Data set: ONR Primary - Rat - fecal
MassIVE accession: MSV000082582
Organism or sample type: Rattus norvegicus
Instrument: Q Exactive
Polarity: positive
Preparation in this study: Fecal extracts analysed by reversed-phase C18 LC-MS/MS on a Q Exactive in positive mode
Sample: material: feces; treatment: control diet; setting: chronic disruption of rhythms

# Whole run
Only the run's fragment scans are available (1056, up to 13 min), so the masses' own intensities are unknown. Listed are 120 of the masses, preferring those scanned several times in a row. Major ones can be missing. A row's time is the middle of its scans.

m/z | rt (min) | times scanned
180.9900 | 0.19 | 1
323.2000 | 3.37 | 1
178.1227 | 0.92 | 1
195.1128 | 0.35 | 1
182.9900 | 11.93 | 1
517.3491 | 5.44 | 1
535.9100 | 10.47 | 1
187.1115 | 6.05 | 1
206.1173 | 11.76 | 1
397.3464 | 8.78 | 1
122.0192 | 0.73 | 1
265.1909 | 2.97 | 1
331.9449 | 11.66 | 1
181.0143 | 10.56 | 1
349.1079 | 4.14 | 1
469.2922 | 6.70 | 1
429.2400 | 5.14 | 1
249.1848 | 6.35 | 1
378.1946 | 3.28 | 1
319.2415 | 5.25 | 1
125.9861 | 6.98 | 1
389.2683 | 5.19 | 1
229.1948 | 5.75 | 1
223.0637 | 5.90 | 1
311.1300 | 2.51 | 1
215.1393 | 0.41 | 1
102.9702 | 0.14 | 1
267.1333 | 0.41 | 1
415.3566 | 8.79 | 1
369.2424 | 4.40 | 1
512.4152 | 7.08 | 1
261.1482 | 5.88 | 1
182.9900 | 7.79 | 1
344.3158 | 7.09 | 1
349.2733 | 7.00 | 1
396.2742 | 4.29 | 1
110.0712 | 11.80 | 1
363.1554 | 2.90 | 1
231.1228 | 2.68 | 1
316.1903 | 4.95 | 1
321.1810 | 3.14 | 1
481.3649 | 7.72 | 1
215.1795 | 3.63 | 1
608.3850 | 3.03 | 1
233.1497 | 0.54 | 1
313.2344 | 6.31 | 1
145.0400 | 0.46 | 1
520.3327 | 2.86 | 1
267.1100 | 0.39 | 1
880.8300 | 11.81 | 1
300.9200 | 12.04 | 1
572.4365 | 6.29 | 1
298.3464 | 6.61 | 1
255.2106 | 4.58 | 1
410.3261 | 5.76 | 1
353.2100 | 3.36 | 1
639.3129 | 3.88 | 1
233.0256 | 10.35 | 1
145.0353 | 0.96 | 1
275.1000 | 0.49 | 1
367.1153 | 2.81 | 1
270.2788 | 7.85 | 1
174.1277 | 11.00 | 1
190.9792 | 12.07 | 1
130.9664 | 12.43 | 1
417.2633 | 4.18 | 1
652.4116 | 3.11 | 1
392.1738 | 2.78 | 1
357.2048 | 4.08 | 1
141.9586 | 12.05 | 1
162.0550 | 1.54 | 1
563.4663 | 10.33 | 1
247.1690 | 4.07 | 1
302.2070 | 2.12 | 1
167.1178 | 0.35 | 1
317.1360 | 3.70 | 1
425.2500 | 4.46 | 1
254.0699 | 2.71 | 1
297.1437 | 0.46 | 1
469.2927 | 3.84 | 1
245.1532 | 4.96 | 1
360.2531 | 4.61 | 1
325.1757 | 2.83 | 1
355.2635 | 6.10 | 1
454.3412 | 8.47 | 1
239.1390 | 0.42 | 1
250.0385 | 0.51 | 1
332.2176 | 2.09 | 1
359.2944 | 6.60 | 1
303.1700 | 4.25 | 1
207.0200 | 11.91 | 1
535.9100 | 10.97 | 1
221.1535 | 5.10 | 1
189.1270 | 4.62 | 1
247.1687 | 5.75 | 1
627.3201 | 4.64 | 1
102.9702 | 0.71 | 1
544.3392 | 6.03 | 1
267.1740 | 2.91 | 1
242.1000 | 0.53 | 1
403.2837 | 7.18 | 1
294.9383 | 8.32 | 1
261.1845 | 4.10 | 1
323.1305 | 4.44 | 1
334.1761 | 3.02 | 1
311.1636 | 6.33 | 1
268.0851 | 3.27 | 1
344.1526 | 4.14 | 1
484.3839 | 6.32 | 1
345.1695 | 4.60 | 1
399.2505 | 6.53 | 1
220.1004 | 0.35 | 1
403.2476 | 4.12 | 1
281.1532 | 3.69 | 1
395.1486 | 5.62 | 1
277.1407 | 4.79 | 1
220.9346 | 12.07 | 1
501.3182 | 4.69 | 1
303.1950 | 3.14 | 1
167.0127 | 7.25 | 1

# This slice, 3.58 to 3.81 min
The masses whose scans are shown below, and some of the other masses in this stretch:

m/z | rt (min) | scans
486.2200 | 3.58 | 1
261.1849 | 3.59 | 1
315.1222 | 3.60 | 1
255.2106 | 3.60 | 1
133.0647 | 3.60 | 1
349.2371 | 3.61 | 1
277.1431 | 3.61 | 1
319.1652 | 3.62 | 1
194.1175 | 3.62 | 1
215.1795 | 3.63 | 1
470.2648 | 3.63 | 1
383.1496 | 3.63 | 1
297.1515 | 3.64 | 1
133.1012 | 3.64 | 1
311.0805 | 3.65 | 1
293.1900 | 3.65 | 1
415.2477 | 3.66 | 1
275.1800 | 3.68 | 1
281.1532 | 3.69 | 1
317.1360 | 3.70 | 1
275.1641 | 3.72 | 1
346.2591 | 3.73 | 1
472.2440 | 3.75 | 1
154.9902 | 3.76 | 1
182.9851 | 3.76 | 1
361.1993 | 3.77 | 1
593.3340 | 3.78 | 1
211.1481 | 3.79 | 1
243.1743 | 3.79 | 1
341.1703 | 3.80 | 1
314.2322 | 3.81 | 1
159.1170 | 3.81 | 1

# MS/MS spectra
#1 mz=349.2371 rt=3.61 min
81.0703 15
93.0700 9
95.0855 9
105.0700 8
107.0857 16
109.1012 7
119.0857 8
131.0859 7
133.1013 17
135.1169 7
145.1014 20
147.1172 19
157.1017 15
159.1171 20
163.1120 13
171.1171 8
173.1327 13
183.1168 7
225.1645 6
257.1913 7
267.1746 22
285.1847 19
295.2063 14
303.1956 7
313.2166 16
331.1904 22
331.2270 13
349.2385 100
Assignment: C21H33O4+; most likely C21H32O4 as [M+H]+. No structure assigned.
Peak formulas, by exact mass: 81.0703 C6H9+ | 93.0700 C7H9+ | 95.0855 C7H11+ | 105.0700 C8H9+ | 107.0857 C8H11+ | 109.1012 C8H13+ | 119.0857 C9H11+ | 131.0859 C10H11+ | 133.1013 C10H13+ | 135.1169 C10H15+ | 145.1014 C11H13+ | 147.1172 C11H15+ | 157.1017 C12H13+ (loss of C9H20O4) | 159.1171 C12H15+ (loss of C9H18O4) | 163.1120 C11H15O+ (loss of C10H18O3) | 171.1171 C13H15+ (loss of C8H18O4) | 173.1327 C13H17+ (loss of C8H16O4) | 183.1168 C14H15+ | 267.1746 C19H23O+ | 285.1847 C19H25O2+ | 295.2063 C21H27O+ (loss of 3 H2O) | 303.1956 C19H27O3+ (loss of C2H6O) | 313.2166 C21H29O2+ (loss of 2 H2O) | 331.2270 C21H31O3+ (loss of H2O) | 349.2385 C21H33O4+ precursor
Candidates for C21H32O4 [M+H]+, with the chance of each: Alfadolone, CC12CC(=O)C3C(CCC4CC(O)CCC43C)C1CCC2C(=O)CO, p=0.48 | CC(=O)C1CCC2C3CCC4CC(O)C(O)CC4(C)C3C(=O)CC12C, p=0.10 | CC(=O)C1(O)CCC2C3CCC4CC(O)CCC4(C)C3C(=O)CC21C, p=0.07 | CC(O)C1CCC2C3=CC(=O)C4CC(O)C(O)CC4(C)C3CCC21C, p=0.06 | not listed, p=0.29

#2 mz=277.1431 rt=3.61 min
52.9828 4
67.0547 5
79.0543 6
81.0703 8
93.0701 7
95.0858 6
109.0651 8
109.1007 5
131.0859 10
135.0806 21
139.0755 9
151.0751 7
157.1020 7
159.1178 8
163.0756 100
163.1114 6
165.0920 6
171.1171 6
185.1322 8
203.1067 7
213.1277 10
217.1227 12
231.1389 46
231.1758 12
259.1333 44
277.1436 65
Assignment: C16H21O4+; most likely C16H20O4 as [M+H]+. No structure assigned.
Peak formulas, by exact mass: 67.0547 C5H7+ | 79.0543 C6H7+ (loss of C10H14O4) | 81.0703 C6H9+ (loss of C10H12O4) | 93.0701 C7H9+ (loss of C9H12O4) | 95.0858 C7H11+ (loss of C9H10O4) | 109.0651 C7H9O+ (loss of C9H12O3) | 109.1007 C8H13+ (loss of C8H8O4) | 131.0859 C10H11+ (loss of C6H10O4) | 135.0806 C9H11O+ (loss of C7H10O3) | 139.0755 C8H11O2+ (loss of C8H10O2) | 151.0751 C9H11O2+ (loss of C7H10O2) | 157.1020 C12H13+ (loss of C4H8O4) | 159.1178 C12H15+ (loss of C4H6O4) | 163.0756 C10H11O2+ (loss of C6H10O2) | 163.1114 C11H15O+ (loss of C5H6O3) | 165.0920 C10H13O2+ (loss of C6H8O2) | 171.1171 C13H15+ (loss of C3H6O4) | 185.1322 C14H17+ (loss of C2H4O4) | 203.1067 C13H15O2+ (loss of C3H6O2) | 213.1277 C15H17O+ (loss of CH2O2 + H2O) | 217.1227 C14H17O2+ (loss of C2H4O2) | 231.1389 C15H19O2+ (loss of CH2O2) | 259.1333 C16H19O3+ (loss of H2O) | 277.1436 C16H21O4+ precursor
Candidates, with the chance of each: CC(=CCC1=C(C)C(=O)C(C)=C(C)C1=O)CCC(=O)O as [M+H]+, p=0.32 | CC1=C(C)C(=O)C(CCC2(C)CCC(=O)O2)=C(C)C1=O as [M+H]+, p=0.14 | Tocopheronic acid, CC1=C(C)C(=O)C(CCC(C)(O)CCC(=O)O)=C(C)C1=O as [M+H-H2O]+, p=0.07 | not listed, p=0.47

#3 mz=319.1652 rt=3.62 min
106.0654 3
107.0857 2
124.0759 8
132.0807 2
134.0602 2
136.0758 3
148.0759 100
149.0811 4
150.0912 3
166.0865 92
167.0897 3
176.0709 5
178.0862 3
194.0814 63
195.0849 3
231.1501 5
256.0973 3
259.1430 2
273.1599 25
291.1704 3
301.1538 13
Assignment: C17H23N2O4+; most likely C17H22N2O4 as [M+H]+. No structure assigned.
Peak formulas, by exact mass: 124.0759 C7H10NO+ (loss of C10H13NO3) | 148.0759 C9H10NO+ (loss of C8H13NO3) | 166.0865 C9H12NO2+ (loss of C8H11NO2) | 176.0709 C10H10NO2+ (loss of C7H13NO2) | 194.0814 C10H12NO3+ (loss of C7H11NO) | 231.1501 C14H19N2O+ (loss of C3H4O3) | 273.1599 C16H21N2O2+ (loss of CH2O2) | 301.1538 C17H21N2O3+ (loss of H2O)

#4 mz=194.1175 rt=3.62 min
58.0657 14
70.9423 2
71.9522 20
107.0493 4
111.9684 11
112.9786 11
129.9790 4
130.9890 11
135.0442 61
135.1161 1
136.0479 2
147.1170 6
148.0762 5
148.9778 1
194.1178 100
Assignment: C11H16NO2+; most likely C11H16NO2 as [M]+. No structure assigned.
Peak formulas, by exact mass: 58.0657 C3H8N+ (loss of C8H8O2) | 107.0493 C7H7O+ (loss of C4H9NO) | 135.0442 C8H7O2+ (loss of C3H9N) | 148.0762 C9H10NO+ (loss of C2H6O) | 194.1178 C11H16NO2+ precursor
Candidates for C11H16NO2 [M]+, with the chance of each: (4-carboxyphenyl)methyl-trimethylazanium, C[N+](C)(C)Cc1ccc(C(=O)O)cc1, p=0.48 | (3-carboxyphenyl)methyl-trimethylazanium, C[N+](C)(C)Cc1cccc(C(=O)O)c1, p=0.03 | not listed, p=0.49

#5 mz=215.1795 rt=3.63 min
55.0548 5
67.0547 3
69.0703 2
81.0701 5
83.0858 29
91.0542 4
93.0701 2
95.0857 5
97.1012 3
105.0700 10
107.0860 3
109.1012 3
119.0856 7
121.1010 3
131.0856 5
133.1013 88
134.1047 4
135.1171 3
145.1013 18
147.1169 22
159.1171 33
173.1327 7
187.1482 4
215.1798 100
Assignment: Composition C16H23+; not identified further.
Peak formulas, by exact mass: 55.0548 C4H7+ (loss of C12H16) | 81.0701 C6H9+ (loss of C10H14) | 83.0858 C6H11+ (loss of C10H12) | 91.0542 C7H7+ (loss of C9H16) | 95.0857 C7H11+ (loss of C9H12) | 105.0700 C8H9+ (loss of C8H14) | 119.0856 C9H11+ (loss of C7H12) | 131.0856 C10H11+ (loss of C6H12) | 133.1013 C10H13+ (loss of C6H10) | 145.1013 C11H13+ (loss of C5H10) | 147.1169 C11H15+ (loss of C5H8) | 159.1171 C12H15+ (loss of C4H8) | 173.1327 C13H17+ (loss of C3H6) | 187.1482 C14H19+ (loss of C2H4) | 215.1798 C16H23+ precursor

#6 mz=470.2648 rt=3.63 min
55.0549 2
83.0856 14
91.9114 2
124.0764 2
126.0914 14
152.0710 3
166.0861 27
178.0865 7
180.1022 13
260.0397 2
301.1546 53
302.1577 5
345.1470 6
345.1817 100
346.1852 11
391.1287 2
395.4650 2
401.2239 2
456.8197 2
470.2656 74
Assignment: Tentative composition C26H36N3O5+. Possibly formed in the source.
Peak formulas, by exact mass: 83.0856 C6H11+ | 126.0914 C7H12NO+ | 166.0861 C9H12NO2+ | 178.0865 C10H12NO2+ | 180.1022 C10H14NO2+ | 301.1546 C17H21N2O3+ (loss of C9H15NO2) | 345.1817 C19H25N2O4+ (loss of C7H11NO) | 470.2656 C26H36N3O5+ precursor

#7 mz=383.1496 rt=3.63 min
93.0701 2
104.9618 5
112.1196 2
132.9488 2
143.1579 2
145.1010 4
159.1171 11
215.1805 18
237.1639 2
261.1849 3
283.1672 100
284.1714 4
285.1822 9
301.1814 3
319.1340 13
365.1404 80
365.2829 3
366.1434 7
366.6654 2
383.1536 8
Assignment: Tentative composition C17H28NaO6S+.
Peak formulas, by exact mass: 104.9618 H2NaO3S+ | 159.1171 C12H15+ | 215.1805 C16H23+ | 285.1822 C17H26NaO2+ (loss of H2O4S) | 319.1340 C16H24NaO3S+ (loss of CH2O2 + H2O) | 365.1404 C17H26NaO5S+ (loss of H2O) | 383.1536 C17H28NaO6S+ precursor

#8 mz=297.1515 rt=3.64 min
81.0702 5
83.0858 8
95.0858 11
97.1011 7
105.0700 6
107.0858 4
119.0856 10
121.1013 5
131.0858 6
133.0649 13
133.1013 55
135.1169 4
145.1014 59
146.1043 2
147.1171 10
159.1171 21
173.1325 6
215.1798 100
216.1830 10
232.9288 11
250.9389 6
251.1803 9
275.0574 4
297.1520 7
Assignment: Tentative formulas, best first: C16H25O3S+, score 0.69. If C16H25O3S+: peaks explained: 215.1798 C16H23+, 173.1325 C13H17+, 159.1171 C12H15+, 147.1171 C11H15+, 145.1014 C11H13+, 135.1169 C10H15+, 133.1013 C10H13+, 133.0649 C9H9O+, 131.0858 C10H11+, 121.1013 C9H13+, 119.0856 C9H11+, 107.0858 C8H11+, 105.0700 C8H9+, 97.1011 C7H13+, 95.0858 C7H11+, 83.0858 C6H11+, 81.0702 C6H9+.

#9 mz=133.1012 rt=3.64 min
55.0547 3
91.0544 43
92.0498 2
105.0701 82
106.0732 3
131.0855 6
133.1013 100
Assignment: Composition C10H13+; not identified further.
Peak formulas, by exact mass: 91.0544 C7H7+ (loss of C3H6) | 105.0701 C8H9+ (loss of C2H4) | 133.1013 C10H13+ precursor

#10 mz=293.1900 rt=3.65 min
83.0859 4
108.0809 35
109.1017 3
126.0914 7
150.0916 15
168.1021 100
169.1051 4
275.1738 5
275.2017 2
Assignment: No confident match or formula.

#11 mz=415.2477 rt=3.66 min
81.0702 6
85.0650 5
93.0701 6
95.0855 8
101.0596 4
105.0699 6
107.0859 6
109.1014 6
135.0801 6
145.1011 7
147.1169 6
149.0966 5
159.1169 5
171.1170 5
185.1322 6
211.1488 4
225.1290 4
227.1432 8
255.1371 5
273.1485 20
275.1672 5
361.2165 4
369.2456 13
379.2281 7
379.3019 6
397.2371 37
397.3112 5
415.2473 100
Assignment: Composition C25H35O5+; not identified further.
Peak formulas, by exact mass: 81.0702 C6H9+ | 85.0650 C5H9O+ | 93.0701 C7H9+ | 95.0855 C7H11+ | 101.0596 C5H9O2+ | 105.0699 C8H9+ | 107.0859 C8H11+ | 109.1014 C8H13+ | 135.0801 C9H11O+ | 145.1011 C11H13+ | 147.1169 C11H15+ | 149.0966 C10H13O+ | 159.1169 C12H15+ | 171.1170 C13H15+ | 185.1322 C14H17+ | 211.1488 C16H19+ | 227.1432 C16H19O+ (loss of C9H16O4) | 255.1371 C17H19O2+ (loss of C8H16O3) | 273.1485 C17H21O3+ (loss of C8H14O2) | 361.2165 C25H29O2+ (loss of 3 H2O) | 379.2281 C25H31O3+ (loss of 2 H2O) | 397.2371 C25H33O4+ (loss of H2O) | 415.2473 C25H35O5+ precursor

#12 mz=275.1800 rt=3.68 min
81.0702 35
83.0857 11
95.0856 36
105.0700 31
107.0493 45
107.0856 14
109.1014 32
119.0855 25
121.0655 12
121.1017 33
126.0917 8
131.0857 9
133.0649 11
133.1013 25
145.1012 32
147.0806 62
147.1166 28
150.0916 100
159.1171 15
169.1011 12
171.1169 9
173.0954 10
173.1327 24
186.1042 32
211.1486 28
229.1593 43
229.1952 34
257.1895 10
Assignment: By mass alone: 171.1169 C13H15+, 169.1011 C13H13+, 145.1012 C11H13+, 131.0857 C10H11+, 126.0917 C7H12NO+, 119.0855 C9H11+, 109.1014 C8H13+, 105.0700 C8H9+, 95.0856 C7H11+, 83.0857 C6H11+, 81.0702 C6H9+.

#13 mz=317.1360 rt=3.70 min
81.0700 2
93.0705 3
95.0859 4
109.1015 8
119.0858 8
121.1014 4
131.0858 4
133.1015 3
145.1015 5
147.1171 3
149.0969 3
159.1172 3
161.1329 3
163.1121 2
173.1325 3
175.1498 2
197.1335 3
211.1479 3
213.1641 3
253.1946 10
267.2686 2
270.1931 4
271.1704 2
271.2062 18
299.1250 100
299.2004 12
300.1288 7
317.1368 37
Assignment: C16H22NaO5+; most likely C16H22O5 as [M+Na]+. No structure assigned.
Peak formulas, by exact mass: 109.1015 C8H13+ | 119.0858 C9H11+ (loss of C7H11NaO5) | 145.1015 C11H13+ (loss of C5H9NaO5) | 299.1250 C16H20NaO4+ (loss of H2O) | 317.1368 C16H22NaO5+ precursor

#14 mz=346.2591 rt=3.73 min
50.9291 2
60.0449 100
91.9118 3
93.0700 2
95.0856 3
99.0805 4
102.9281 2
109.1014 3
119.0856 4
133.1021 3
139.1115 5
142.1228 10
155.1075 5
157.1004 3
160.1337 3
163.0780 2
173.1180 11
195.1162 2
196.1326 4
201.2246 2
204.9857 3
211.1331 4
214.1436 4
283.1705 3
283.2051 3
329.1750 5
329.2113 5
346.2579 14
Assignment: Tentative composition C18H36NO5+. This scan alone may not settle the call.
Peak formulas, by exact mass: 60.0449 C2H6NO+ | 99.0805 C6H11O+ | 139.1115 C9H15O+ | 142.1228 C8H16NO+ | 155.1075 C9H15O2+ (loss of C9H21NO3) | 173.1180 C9H17O3+ (loss of C9H19NO2) | 346.2579 C18H36NO5+ precursor

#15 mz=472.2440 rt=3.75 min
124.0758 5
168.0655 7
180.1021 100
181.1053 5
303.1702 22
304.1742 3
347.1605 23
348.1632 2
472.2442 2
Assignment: Composition C25H34N3O6+; not identified further. This scan alone may not settle the call.
Peak formulas, by exact mass: 124.0758 C7H10NO+ | 168.0655 C8H10NO3+ | 180.1021 C10H14NO2+ | 303.1702 C17H23N2O3+ (loss of C8H11NO3) | 347.1605 C18H23N2O5+ (loss of C7H11NO) | 472.2442 C25H34N3O6+ precursor

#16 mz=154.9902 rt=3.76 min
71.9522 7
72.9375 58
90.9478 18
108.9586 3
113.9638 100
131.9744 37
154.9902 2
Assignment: Likely inorganic or metal-containing ion.

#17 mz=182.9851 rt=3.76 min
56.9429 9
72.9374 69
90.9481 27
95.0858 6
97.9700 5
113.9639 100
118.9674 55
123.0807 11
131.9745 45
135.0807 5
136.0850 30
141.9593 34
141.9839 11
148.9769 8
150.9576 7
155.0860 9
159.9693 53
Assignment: Likely inorganic or metal-containing ion.

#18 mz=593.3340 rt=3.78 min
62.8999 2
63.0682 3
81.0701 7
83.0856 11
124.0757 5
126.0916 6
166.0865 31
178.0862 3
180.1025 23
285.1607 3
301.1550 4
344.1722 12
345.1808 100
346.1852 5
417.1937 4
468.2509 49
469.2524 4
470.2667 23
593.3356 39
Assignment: [M+H]+ of C33H44N4O6; best candidate, uncertain: Urobilinogen, CCC1=C(C)C(Cc2[nH]c(Cc3[nH]c(CC4NC(=O)C(C)=C4CC)c(C)c3CCC(=O)O)c(CCC(=O)O)c2C)NC1=O. Likely class: Tetrapyrroles and derivatives.
Peak formulas, by exact mass: 81.0701 C6H9+ | 83.0856 C6H11+ | 124.0757 C7H10NO+ | 126.0916 C7H12NO+ | 166.0865 C9H12NO2+ | 180.1025 C10H14NO2+ | 301.1550 C17H21N2O3+ | 344.1722 C19H24N2O4+• | 345.1808 C19H25N2O4+ | 593.3356 C33H45N4O6+ precursor
Candidates for C33H44N4O6 [M+H]+, with the chance of each: Urobilinogen, CCC1=C(C)C(Cc2[nH]c(Cc3[nH]c(CC4NC(=O)C(C)=C4CC)c(C)c3CCC(=O)O)c(CCC(=O)O)c2C)NC1=O, p=0.54 | not listed, p=0.46

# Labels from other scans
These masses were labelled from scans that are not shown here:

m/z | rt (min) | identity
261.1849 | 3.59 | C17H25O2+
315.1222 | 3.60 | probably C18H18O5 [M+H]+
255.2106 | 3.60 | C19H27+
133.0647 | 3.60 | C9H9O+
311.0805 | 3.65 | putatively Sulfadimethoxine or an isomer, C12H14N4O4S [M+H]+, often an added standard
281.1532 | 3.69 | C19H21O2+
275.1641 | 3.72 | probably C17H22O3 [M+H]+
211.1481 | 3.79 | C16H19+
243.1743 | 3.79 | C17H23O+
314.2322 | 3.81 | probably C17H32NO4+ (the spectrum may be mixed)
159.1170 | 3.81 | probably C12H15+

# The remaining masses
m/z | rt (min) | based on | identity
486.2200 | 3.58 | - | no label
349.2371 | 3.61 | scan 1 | probably C21H32O4 [M+H]+
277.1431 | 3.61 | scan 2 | probably C16H20O4 [M+H]+
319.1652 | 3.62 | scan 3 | probably C17H22N2O4 [M+H]+
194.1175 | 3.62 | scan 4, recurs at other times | probably C11H16NO2 [M]+ (perhaps background, or a peak's tail)
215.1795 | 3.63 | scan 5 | C16H23+
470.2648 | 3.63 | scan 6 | tentatively C26H36N3O5+
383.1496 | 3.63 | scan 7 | tentatively C17H28NaO6S+
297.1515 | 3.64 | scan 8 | no label
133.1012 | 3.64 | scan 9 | C10H13+
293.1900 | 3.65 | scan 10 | no label
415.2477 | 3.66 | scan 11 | C25H35O5+
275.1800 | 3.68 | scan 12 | no label
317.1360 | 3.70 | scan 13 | probably C16H22O5 [M+Na]+
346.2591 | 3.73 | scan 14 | tentatively C18H36NO5+
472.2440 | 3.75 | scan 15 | probably C25H34N3O6+
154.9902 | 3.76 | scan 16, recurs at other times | probably an inorganic or metal-containing ion (perhaps background, or a peak's tail)
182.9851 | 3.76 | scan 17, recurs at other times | probably an inorganic or metal-containing ion (perhaps background, or a peak's tail)
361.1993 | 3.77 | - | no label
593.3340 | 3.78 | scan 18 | tentatively Urobilinogen, C33H44N4O6 [M+H]+
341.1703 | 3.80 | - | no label